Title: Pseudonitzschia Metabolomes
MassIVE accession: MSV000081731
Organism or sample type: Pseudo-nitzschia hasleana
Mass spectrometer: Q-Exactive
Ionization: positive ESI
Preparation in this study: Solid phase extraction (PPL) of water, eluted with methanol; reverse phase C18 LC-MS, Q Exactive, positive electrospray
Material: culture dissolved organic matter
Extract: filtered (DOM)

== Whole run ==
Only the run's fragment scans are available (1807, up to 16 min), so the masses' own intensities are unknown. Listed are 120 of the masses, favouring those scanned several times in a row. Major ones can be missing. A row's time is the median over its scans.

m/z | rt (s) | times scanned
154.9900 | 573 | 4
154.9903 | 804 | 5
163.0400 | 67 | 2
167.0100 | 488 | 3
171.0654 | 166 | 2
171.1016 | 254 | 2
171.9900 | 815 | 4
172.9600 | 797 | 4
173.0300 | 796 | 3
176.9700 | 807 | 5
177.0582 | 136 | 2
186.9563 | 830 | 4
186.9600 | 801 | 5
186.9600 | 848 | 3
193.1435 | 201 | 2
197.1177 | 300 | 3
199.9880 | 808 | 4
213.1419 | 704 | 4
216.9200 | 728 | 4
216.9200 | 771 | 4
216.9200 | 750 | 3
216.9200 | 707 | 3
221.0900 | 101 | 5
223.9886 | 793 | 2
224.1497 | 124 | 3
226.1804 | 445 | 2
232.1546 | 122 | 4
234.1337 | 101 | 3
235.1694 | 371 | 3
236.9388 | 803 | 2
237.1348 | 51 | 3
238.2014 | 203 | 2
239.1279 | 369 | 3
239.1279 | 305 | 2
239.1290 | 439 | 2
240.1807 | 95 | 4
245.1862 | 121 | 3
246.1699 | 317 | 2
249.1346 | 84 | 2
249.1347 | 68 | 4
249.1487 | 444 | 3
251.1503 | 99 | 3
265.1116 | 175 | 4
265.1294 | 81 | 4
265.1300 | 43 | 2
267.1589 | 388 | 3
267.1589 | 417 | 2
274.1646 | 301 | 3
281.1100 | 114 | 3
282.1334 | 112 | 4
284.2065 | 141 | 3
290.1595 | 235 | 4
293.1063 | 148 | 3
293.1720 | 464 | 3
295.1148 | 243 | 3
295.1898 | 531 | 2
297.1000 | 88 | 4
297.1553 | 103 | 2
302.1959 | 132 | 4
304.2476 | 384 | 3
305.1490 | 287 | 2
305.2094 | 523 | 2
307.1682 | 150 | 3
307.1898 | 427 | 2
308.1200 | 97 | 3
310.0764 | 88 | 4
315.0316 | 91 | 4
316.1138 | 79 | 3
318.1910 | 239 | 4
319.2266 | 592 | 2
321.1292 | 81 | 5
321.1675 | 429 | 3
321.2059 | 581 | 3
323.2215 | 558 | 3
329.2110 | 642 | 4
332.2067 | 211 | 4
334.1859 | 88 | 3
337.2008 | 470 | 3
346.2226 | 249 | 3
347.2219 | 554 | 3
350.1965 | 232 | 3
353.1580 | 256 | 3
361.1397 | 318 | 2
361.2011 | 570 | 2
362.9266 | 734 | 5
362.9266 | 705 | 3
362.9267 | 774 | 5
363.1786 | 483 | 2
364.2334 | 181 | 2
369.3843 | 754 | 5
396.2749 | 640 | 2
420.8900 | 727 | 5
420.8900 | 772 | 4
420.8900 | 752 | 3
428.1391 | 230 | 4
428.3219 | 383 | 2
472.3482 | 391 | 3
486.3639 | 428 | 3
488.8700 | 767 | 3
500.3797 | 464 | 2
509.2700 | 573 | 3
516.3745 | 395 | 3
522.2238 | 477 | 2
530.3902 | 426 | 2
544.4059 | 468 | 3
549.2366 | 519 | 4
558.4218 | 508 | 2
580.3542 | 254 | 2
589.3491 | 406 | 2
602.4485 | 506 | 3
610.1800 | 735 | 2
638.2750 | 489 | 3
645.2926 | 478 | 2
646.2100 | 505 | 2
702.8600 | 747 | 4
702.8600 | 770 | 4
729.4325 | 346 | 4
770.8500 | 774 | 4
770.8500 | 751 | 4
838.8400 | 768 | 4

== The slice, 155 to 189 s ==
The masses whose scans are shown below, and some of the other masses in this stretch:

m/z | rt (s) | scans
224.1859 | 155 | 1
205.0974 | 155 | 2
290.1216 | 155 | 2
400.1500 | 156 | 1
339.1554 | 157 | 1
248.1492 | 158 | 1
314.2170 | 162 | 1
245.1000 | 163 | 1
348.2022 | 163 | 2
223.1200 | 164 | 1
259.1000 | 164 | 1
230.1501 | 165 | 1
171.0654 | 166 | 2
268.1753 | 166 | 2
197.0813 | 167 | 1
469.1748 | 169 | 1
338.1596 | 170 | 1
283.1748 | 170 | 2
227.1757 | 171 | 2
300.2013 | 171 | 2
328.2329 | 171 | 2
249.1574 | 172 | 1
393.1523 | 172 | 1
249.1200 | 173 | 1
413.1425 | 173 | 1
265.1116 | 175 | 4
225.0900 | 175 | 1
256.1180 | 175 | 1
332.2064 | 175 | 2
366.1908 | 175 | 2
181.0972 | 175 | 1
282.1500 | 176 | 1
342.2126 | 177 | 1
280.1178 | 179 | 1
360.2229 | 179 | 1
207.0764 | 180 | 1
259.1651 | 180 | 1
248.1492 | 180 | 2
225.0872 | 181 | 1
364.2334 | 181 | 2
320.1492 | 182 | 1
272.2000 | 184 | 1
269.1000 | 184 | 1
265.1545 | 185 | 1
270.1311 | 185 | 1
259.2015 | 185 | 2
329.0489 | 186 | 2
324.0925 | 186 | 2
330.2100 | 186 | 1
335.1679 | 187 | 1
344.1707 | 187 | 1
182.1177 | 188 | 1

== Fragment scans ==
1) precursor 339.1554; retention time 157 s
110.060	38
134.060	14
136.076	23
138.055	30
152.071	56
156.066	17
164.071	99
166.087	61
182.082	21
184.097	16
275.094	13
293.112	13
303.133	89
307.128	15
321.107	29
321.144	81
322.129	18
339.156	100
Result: The ion is C16H23N2O6+.
Peaks:
  339.156 C16H23N2O6+ (precursor)
  322.129 C16H20NO6+ loss of NH3
  321.144 C16H21N2O5+ loss of H2O
  184.097 C9H14NO3+
  182.082 C9H12NO3+
  166.087 C9H12NO2+
  164.071 C9H10NO2+
  156.066 C7H10NO3+
  152.071 C8H10NO2+
  138.055 C7H8NO2+
  136.076 C8H10NO+
  134.060 C8H8NO+
  110.060 C6H8NO+

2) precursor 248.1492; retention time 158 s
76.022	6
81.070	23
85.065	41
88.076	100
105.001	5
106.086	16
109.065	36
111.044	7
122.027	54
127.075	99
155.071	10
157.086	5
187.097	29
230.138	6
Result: Likely formula C11H21NO5 ([M+H]+, ion C11H22NO5+).
Ranked candidates for C11H21NO5 [M+H]+:
  O=C(O)CCCCCC(=O)OCCNCCO (in silico) 0.19
  7-[bis(2-hydroxyethyl)amino]-7-oxoheptanoic acid, O=C(O)CCCCCC(=O)N(CCO)CCO 0.07
  not listed 0.74
Peaks:
  230.138 C11H20NO4+ loss of H2O
  187.097 C9H15O4+ loss of C2H7NO
  157.086 C8H13O3+ loss of C3H9NO2
  155.071 C8H11O3+
  127.075 C7H11O2+
  111.044 C6H7O2+
  109.065 C7H9O+
  106.086 C4H12NO2+
  88.076 C4H10NO+
  85.065 C5H9O+
  81.070 C6H9+

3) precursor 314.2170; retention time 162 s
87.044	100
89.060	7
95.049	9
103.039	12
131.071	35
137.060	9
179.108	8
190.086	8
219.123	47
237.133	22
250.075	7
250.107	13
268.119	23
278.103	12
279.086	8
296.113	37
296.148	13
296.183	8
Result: Low-mass fragments fit 103.039 C4H7O3+, 95.049 C6H7O+, 89.060 C4H9O2+, 87.044 C4H7O2+. Formula: undetermined. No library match.

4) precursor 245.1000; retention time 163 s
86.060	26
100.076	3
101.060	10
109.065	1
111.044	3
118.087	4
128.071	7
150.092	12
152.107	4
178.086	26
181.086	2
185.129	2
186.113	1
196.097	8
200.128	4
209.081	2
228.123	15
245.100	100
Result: The ion is C9H18NaO6+. Another ion of the same compound would help confirm this.

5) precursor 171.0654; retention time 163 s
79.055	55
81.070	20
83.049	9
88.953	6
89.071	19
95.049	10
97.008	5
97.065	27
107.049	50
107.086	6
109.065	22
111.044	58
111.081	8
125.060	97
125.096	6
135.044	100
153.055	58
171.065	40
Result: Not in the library, but it fragments like Hydroxyphenyllactic acid (O=C(O)C(O)Cc1ccc(O)cc1) offset by -12.0000 = -C. Formula C8H10O4, [M+H]+. The formula is firmer than the structure.
Peaks:
  171.065 C8H11O4+ (precursor)
  153.055 C8H9O3+ loss of H2O
  135.044 C8H7O2+ loss of 2 H2O
  125.060 C7H9O2+ loss of CH2O2
  111.044 C6H7O2+ loss of C2H4O2
  109.065 C7H9O+ loss of CH2O3
  107.049 C7H7O+ loss of CH2O2 + H2O
  97.065 C6H9O+ loss of C2H2O3
  95.049 C6H7O+ loss of C2H4O3
  83.049 C5H7O+ loss of C3H4O3
  81.070 C6H9+ loss of C2H2O4
  79.055 C6H7+ loss of C2H4O4

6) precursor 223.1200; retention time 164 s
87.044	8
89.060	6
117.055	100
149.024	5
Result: Low-mass fragments fit 89.060 C4H9O2+, 87.044 C4H7O2+. Formula: undetermined. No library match.

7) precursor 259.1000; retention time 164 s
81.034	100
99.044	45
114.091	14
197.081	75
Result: Low-mass fragments fit 99.044 C5H7O2+, 81.034 C5H5O+. Formula: undetermined. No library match.

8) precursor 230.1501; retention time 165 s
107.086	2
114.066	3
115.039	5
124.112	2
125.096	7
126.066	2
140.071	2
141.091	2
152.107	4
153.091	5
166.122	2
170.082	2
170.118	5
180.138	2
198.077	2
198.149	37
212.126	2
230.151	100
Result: Low-mass fragments fit 170.118 C9H16NO2+, 166.122 C10H16NO+, 153.091 C9H13O2+, 152.107 C9H14NO+, 141.091 C8H13O2+, 125.096 C8H13O+, 124.112 C8H14N+, 115.039 C5H7O3+, 114.066 C4H8N3O+. Formula: undetermined. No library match.

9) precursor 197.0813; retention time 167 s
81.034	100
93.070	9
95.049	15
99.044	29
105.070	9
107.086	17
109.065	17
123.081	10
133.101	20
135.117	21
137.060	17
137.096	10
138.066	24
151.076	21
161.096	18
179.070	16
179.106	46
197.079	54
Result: Precursor loses H2O to 179.070, CH2O2 to 151.076, C2H4O2 to 137.060. Low-mass fragments fit 151.076 C9H11O2+, 138.066 C6H8N3O+, 137.096 C9H13O+, 137.060 C8H9O2+, 123.081 C8H11O+, 109.065 C7H9O+, 107.086 C8H11+, 105.070 C8H9+, 99.044 C5H7O2+, 95.049 C6H7O+, 93.070 C7H9+, 81.034 C5H5O+. Formula: undetermined. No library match.

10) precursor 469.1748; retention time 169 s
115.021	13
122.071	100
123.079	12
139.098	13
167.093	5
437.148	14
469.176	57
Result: Precursor loses CH4O to 437.148. Low-mass fragments fit 167.093 C7H11N4O+, 139.098 C6H11N4+, 122.071 C6H8N3+. Candidate ion formulas, none certain: C20H29N4O7S+, score 0.13. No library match.

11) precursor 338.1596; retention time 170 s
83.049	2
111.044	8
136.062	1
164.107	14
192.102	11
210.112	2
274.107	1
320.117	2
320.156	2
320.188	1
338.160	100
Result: Best ion formula, uncertain: C17H24NO6+.
Peaks:
  338.160 C17H24NO6+ (precursor)
  274.107 C15H16NO4+
  210.112 C11H16NO3+
  192.102 C11H14NO2+
  164.107 C10H14NO+
  111.044 C6H7O2+
  83.049 C5H7O+

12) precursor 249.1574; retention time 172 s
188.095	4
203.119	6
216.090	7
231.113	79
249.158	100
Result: The ion is C12H22N2NaO2+. Another ion of the same compound would help confirm this.

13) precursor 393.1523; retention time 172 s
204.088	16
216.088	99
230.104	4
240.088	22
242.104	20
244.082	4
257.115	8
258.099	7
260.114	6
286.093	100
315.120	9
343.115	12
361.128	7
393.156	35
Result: Best ion formula, uncertain: C16H21N6O6+.
Ranked candidates for C16H20N6O6 [M+H]+:
  COC(=O)NC(C(=O)OC)C(O)Cc1c(C)nc2n(C)c3nc[nH]c3c(=O)n12 0.25
  COC(Cc1c(C)nc2n(C)c3nc[nH]c3c(=O)n12)C(NC(=O)CO)C(=O)O (in silico) 0.03
  not listed 0.72
Peaks:
  393.156 C16H21N6O6+ (precursor)
  343.115 C15H15N6O4+
  315.120 C14H15N6O3+ loss of C2H6O3
  286.093 C13H12N5O3+
  260.114 C12H14N5O2+
  258.099 C12H12N5O2+
  257.115 C12H13N6O+
  242.104 C12H12N5O+
  240.088 C12H10N5O+
  230.104 C11H12N5O+
  216.088 C10H10N5O+
  204.088 C9H10N5O+

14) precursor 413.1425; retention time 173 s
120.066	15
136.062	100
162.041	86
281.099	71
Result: [M+H]+ of C15H20N6O8, probably N6-Threonylcarbamoyladenosine, CC(O)C(NC(=O)Nc1ncnc2c1ncn2C1OC(CO)C(O)C1O)C(=O)O. Class: Purine nucleosides.
Ranked candidates for C15H20N6O8 [M+H]+:
  N6-Threonylcarbamoyladenosine, CC(O)C(NC(=O)Nc1ncnc2c1ncn2C1OC(CO)C(O)C1O)C(=O)O 0.76
  not listed 0.24
Peaks:
  281.099 C10H13N6O4+
  162.041 C6H4N5O+
  136.062 C5H6N5+ protonated adenine
  120.066 C4H10NO3+

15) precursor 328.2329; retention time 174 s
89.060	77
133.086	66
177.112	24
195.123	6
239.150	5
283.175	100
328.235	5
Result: Tentatively CCOCCOCCOCCOCCOCCOCCO (C14H30O7, [M+NH4]+). Class: Organooxygen compounds.
Ranked candidates for C14H30O7 [M+NH4]+:
  CCOCCOCCOCCOCCOCCOCCO 0.63
  not listed 0.37
Peaks:
  328.235 C14H34NO7+ (precursor)
  283.175 C12H27O7+ loss of C2H7N
  239.150 C10H23O6+ loss of C4H11NO
  195.123 C8H19O5+
  177.112 C8H17O4+
  133.086 C6H13O3+
  89.060 C4H9O2+

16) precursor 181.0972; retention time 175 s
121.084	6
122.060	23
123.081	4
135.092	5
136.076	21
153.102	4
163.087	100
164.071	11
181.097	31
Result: The ion is C9H13N2O2+.
Peaks:
  181.097 C9H13N2O2+ (precursor)
  164.071 C9H10NO2+ loss of NH3
  163.087 C9H11N2O+ loss of H2O
  153.102 C8H13N2O+ loss of CO
  136.076 C8H10NO+ loss of CH3NO
  135.092 C8H11N2+ loss of CH2O2
  123.081 C8H11O+ loss of CH2N2O
  122.060 C7H8NO+ loss of C2H5NO

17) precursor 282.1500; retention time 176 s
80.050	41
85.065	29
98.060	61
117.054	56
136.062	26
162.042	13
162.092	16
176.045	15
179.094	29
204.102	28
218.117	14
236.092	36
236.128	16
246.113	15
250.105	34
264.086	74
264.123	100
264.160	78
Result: Precursor loses C6H6 to 204.102. Low-mass fragments fit 136.062 C5H6N5+, 117.054 C5H9O3+, 98.060 C5H8NO+, 85.065 C5H9O+, 80.050 C5H6N+. Formula: undetermined. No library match.

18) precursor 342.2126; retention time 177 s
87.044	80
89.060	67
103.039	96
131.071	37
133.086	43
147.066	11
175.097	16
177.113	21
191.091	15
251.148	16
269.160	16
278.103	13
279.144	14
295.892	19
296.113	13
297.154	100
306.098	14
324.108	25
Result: [M+NH4]+ of C14H28O8; a weak lead is CCOC(=O)COCCOCCOCCOCCOCCO or something close to it.
Ranked candidates for C14H28O8 [M+NH4]+:
  CCOC(=O)COCCOCCOCCOCCOCCO 0.42
  not listed 0.58
Peaks:
  297.154 C12H25O8+ loss of C2H7N
  279.144 C12H23O7+
  269.160 C11H25O7+ loss of C3H7NO
  251.148 C11H23O6+ loss of C3H9NO2
  177.113 C8H17O4+
  175.097 C8H15O4+
  147.066 C6H11O4+
  133.086 C6H13O3+
  131.071 C6H11O3+
  103.039 C4H7O3+
  89.060 C4H9O2+
  87.044 C4H7O2+

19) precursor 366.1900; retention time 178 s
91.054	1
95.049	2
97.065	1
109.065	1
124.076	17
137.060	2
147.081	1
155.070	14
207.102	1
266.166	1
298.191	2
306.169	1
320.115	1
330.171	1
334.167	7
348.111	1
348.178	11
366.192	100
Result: Best ion formula, uncertain: C19H28NO6+.
Peaks:
  366.192 C19H28NO6+ (precursor)
  330.171 C19H24NO4+ loss of 2 H2O
  207.102 C12H15O3+
  155.070 C8H11O3+
  147.081 C10H11O+
  137.060 C8H9O2+
  124.076 C7H10NO+
  109.065 C7H9O+
  97.065 C6H9O+
  95.049 C6H7O+
  91.054 C7H7+

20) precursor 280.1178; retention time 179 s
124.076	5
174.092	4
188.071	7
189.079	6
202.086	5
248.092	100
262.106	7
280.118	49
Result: The ion is C14H18NO5+.
Peaks:
  280.118 C14H18NO5+ (precursor)
  248.092 C13H14NO4+ loss of CH4O
  202.086 C12H12NO2+ loss of C2H6O3
  188.071 C11H10NO2+ loss of C3H8O3
  174.092 C11H12NO+
  124.076 C7H10NO+

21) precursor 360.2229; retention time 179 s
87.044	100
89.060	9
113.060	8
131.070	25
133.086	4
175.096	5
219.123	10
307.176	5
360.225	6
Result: Best ion formula, uncertain: C14H34NO9+. Another ion of the same compound would help confirm this.
Peaks:
  360.225 C14H34NO9+ (precursor)
  307.176 C14H27O7+ loss of 2 H2O + NH3
  175.096 C8H15O4+
  133.086 C6H13O3+
  131.070 C6H11O3+
  113.060 C6H9O2+
  89.060 C4H9O2+
  87.044 C4H7O2+

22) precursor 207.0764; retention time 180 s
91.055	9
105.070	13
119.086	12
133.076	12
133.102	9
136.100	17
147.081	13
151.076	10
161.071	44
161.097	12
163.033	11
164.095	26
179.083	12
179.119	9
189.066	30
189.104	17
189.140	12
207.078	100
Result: The ion is C10H11N2O3+. Another ion of the same compound would help confirm this.

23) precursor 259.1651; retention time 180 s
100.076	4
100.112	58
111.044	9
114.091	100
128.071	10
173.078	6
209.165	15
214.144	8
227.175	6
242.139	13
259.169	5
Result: Likely formula C12H22N2O4 ([M+H]+, ion C12H23N2O4+).
Peaks:
  242.139 C12H20NO4+ loss of NH3
  214.144 C11H20NO3+ loss of CH3NO
  128.071 C6H10NO2+
  114.091 C6H12NO+
  111.044 C6H7O2+
  100.112 C6H14N+
  100.076 C5H10NO+

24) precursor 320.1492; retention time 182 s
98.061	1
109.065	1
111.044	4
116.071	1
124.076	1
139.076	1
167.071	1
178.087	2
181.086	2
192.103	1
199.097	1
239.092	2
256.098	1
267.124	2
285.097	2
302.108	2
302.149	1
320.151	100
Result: Best ion formula, uncertain: C17H22NO5+.
Peaks:
  320.151 C17H22NO5+ (precursor)
  239.092 C12H15O5+ loss of C5H7N
  199.097 C10H15O4+
  181.086 C10H13O3+
  178.087 C10H12NO2+
  167.071 C9H11O3+
  139.076 C8H11O2+
  124.076 C7H10NO+
  116.071 C5H10NO2+
  111.044 C6H7O2+
  109.065 C7H9O+
  98.061 C5H8NO+

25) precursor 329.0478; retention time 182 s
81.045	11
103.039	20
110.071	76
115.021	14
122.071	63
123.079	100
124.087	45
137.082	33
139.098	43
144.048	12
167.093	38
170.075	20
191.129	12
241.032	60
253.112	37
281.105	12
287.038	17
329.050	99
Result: The ion is C11H14NaO10+. Another ion of the same compound would help confirm this.

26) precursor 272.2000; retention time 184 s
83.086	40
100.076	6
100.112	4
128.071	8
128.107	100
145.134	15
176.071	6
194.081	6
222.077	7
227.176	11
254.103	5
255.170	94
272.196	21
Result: Low-mass fragments fit 128.107 C7H14NO+, 100.076 C5H10NO+, 83.086 C6H11+. Formula: undetermined. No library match.

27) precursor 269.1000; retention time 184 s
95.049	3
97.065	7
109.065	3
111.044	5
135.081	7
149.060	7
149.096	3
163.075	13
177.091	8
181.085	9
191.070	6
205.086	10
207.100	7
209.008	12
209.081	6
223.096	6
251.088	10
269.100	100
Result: Likely formula C11H18O6 ([M+Na]+, ion C11H18NaO6+).
Peaks:
  269.100 C11H18NaO6+ (precursor)
  209.081 C11H13O4+
  207.100 C10H16NaO3+ loss of CH2O3
  191.070 C11H11O3+
  177.091 C11H13O2+
  163.075 C10H11O2+
  149.096 C10H13O+
  149.060 C9H9O2+
  135.081 C9H11O+
  111.044 C6H7O2+
  109.065 C7H9O+
  97.065 C6H9O+
  95.049 C6H7O+

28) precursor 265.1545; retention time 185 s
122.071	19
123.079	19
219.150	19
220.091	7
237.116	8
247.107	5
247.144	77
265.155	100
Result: Best ion formula, uncertain: C14H21N2O3+.
Peaks:
  265.155 C14H21N2O3+ (precursor)
  247.144 C14H19N2O2+ loss of H2O
  219.150 C13H19N2O+ loss of CH2O2

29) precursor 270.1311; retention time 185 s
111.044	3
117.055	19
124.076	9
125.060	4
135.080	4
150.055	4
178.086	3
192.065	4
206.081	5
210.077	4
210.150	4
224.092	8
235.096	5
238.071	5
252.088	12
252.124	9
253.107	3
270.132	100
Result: Best ion formula, uncertain: C11H21NNaO5+. Another ion of the same compound would help confirm this.
Peaks:
  270.132 C11H21NNaO5+ (precursor)
  178.086 C10H12NO2+
  150.055 C8H8NO2+
  135.080 C9H11O+
  125.060 C7H9O2+
  124.076 C7H10NO+
  117.055 C5H9O3+
  111.044 C6H7O2+

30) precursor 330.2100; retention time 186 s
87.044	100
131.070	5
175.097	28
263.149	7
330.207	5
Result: Candidate ion formulas, none certain: C17H32NO3S+, score 0.50. The first would be C17H31NO3S as [M+H]+. Assuming C17H32NO3S+: assigned product ions: 131.070 C6H11O3+, 87.044 C4H7O2+. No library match.

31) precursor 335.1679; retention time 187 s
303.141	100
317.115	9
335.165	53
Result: Precursor loses CH4O to 303.141. Candidate ion formulas, none certain: C19H27O3S+, score 0.67. The first would be C19H26O3S as [M+H]+. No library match.

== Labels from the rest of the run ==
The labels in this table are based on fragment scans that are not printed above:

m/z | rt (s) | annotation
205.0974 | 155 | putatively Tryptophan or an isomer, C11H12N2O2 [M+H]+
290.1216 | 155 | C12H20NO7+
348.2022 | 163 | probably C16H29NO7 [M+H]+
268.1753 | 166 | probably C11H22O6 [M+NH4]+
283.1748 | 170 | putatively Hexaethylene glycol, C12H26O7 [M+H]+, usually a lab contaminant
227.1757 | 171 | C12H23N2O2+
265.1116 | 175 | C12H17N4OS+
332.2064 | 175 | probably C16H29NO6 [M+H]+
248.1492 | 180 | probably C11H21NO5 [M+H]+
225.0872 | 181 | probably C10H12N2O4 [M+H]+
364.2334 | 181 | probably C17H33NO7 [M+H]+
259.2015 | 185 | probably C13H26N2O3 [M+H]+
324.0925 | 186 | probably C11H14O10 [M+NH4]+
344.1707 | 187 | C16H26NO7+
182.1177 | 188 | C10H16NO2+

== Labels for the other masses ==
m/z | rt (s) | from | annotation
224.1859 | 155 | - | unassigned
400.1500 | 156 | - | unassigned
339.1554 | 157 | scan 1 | C16H23N2O6+
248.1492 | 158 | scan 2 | probably C11H21NO5 [M+H]+
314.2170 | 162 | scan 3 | unassigned
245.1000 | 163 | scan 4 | probably C9H18NaO6+
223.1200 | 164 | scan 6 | unassigned
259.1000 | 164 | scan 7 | unassigned
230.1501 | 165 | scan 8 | unassigned
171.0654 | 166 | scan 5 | probably C8H10O4 [M+H]+
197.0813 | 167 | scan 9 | unassigned
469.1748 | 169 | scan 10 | unassigned
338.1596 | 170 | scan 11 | tentatively C17H24NO6+
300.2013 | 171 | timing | probably [M+NH4]+ of the molecule that gives 283.1748 (putatively Hexaethylene glycol), usually a lab contaminant
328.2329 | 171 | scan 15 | tentatively CCOCCOCCOCCOCCOCCOCCO, C14H30O7 [M+NH4]+, usually a lab contaminant
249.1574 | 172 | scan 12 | probably C12H22N2NaO2+
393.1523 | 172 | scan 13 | tentatively C16H21N6O6+
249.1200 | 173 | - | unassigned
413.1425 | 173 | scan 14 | likely N6-Threonylcarbamoyladenosine, C15H20N6O8 [M+H]+
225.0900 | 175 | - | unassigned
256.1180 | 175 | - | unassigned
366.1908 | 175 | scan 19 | tentatively C19H28NO6+
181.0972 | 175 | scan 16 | C9H13N2O2+
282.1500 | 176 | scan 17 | unassigned
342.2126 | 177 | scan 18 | tentatively CCOC(=O)COCCOCCOCCOCCOCCO or an isomer, C14H28O8 [M+NH4]+, usually a lab contaminant
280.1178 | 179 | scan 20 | C14H18NO5+
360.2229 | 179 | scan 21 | tentatively C14H34NO9+, in a PEG-type series, so probably a contaminant
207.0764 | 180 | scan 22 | probably C10H11N2O3+
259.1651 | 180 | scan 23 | probably C12H22N2O4 [M+H]+
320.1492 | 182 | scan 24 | tentatively C17H22NO5+
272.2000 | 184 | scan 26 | unassigned
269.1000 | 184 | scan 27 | probably C11H18O6 [M+Na]+
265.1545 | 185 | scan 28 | tentatively C14H21N2O3+
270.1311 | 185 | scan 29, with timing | probably [M+Na]+ of the molecule that gives 248.1492 (C11H21NO5)
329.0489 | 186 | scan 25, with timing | probably [M+Na]+ of the molecule that gives 324.0925 (C11H14O10)
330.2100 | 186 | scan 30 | unassigned
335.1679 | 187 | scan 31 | unassigned

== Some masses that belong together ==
- At 170 s, 2 masses probably come from one molecule, putatively Hexaethylene glycol (C12H26O7), usually a lab contaminant: 283.1748 [M+H]+ and 300.2013 [M+NH4]+.
- At 180 s, 2 masses probably come from one molecule, C11H21NO5: 248.1492 [M+H]+ and 270.1311 [M+Na]+.
- At 186 s, 2 masses probably come from one molecule, C11H14O10: 324.0925 [M+NH4]+ and 329.0489 [M+Na]+.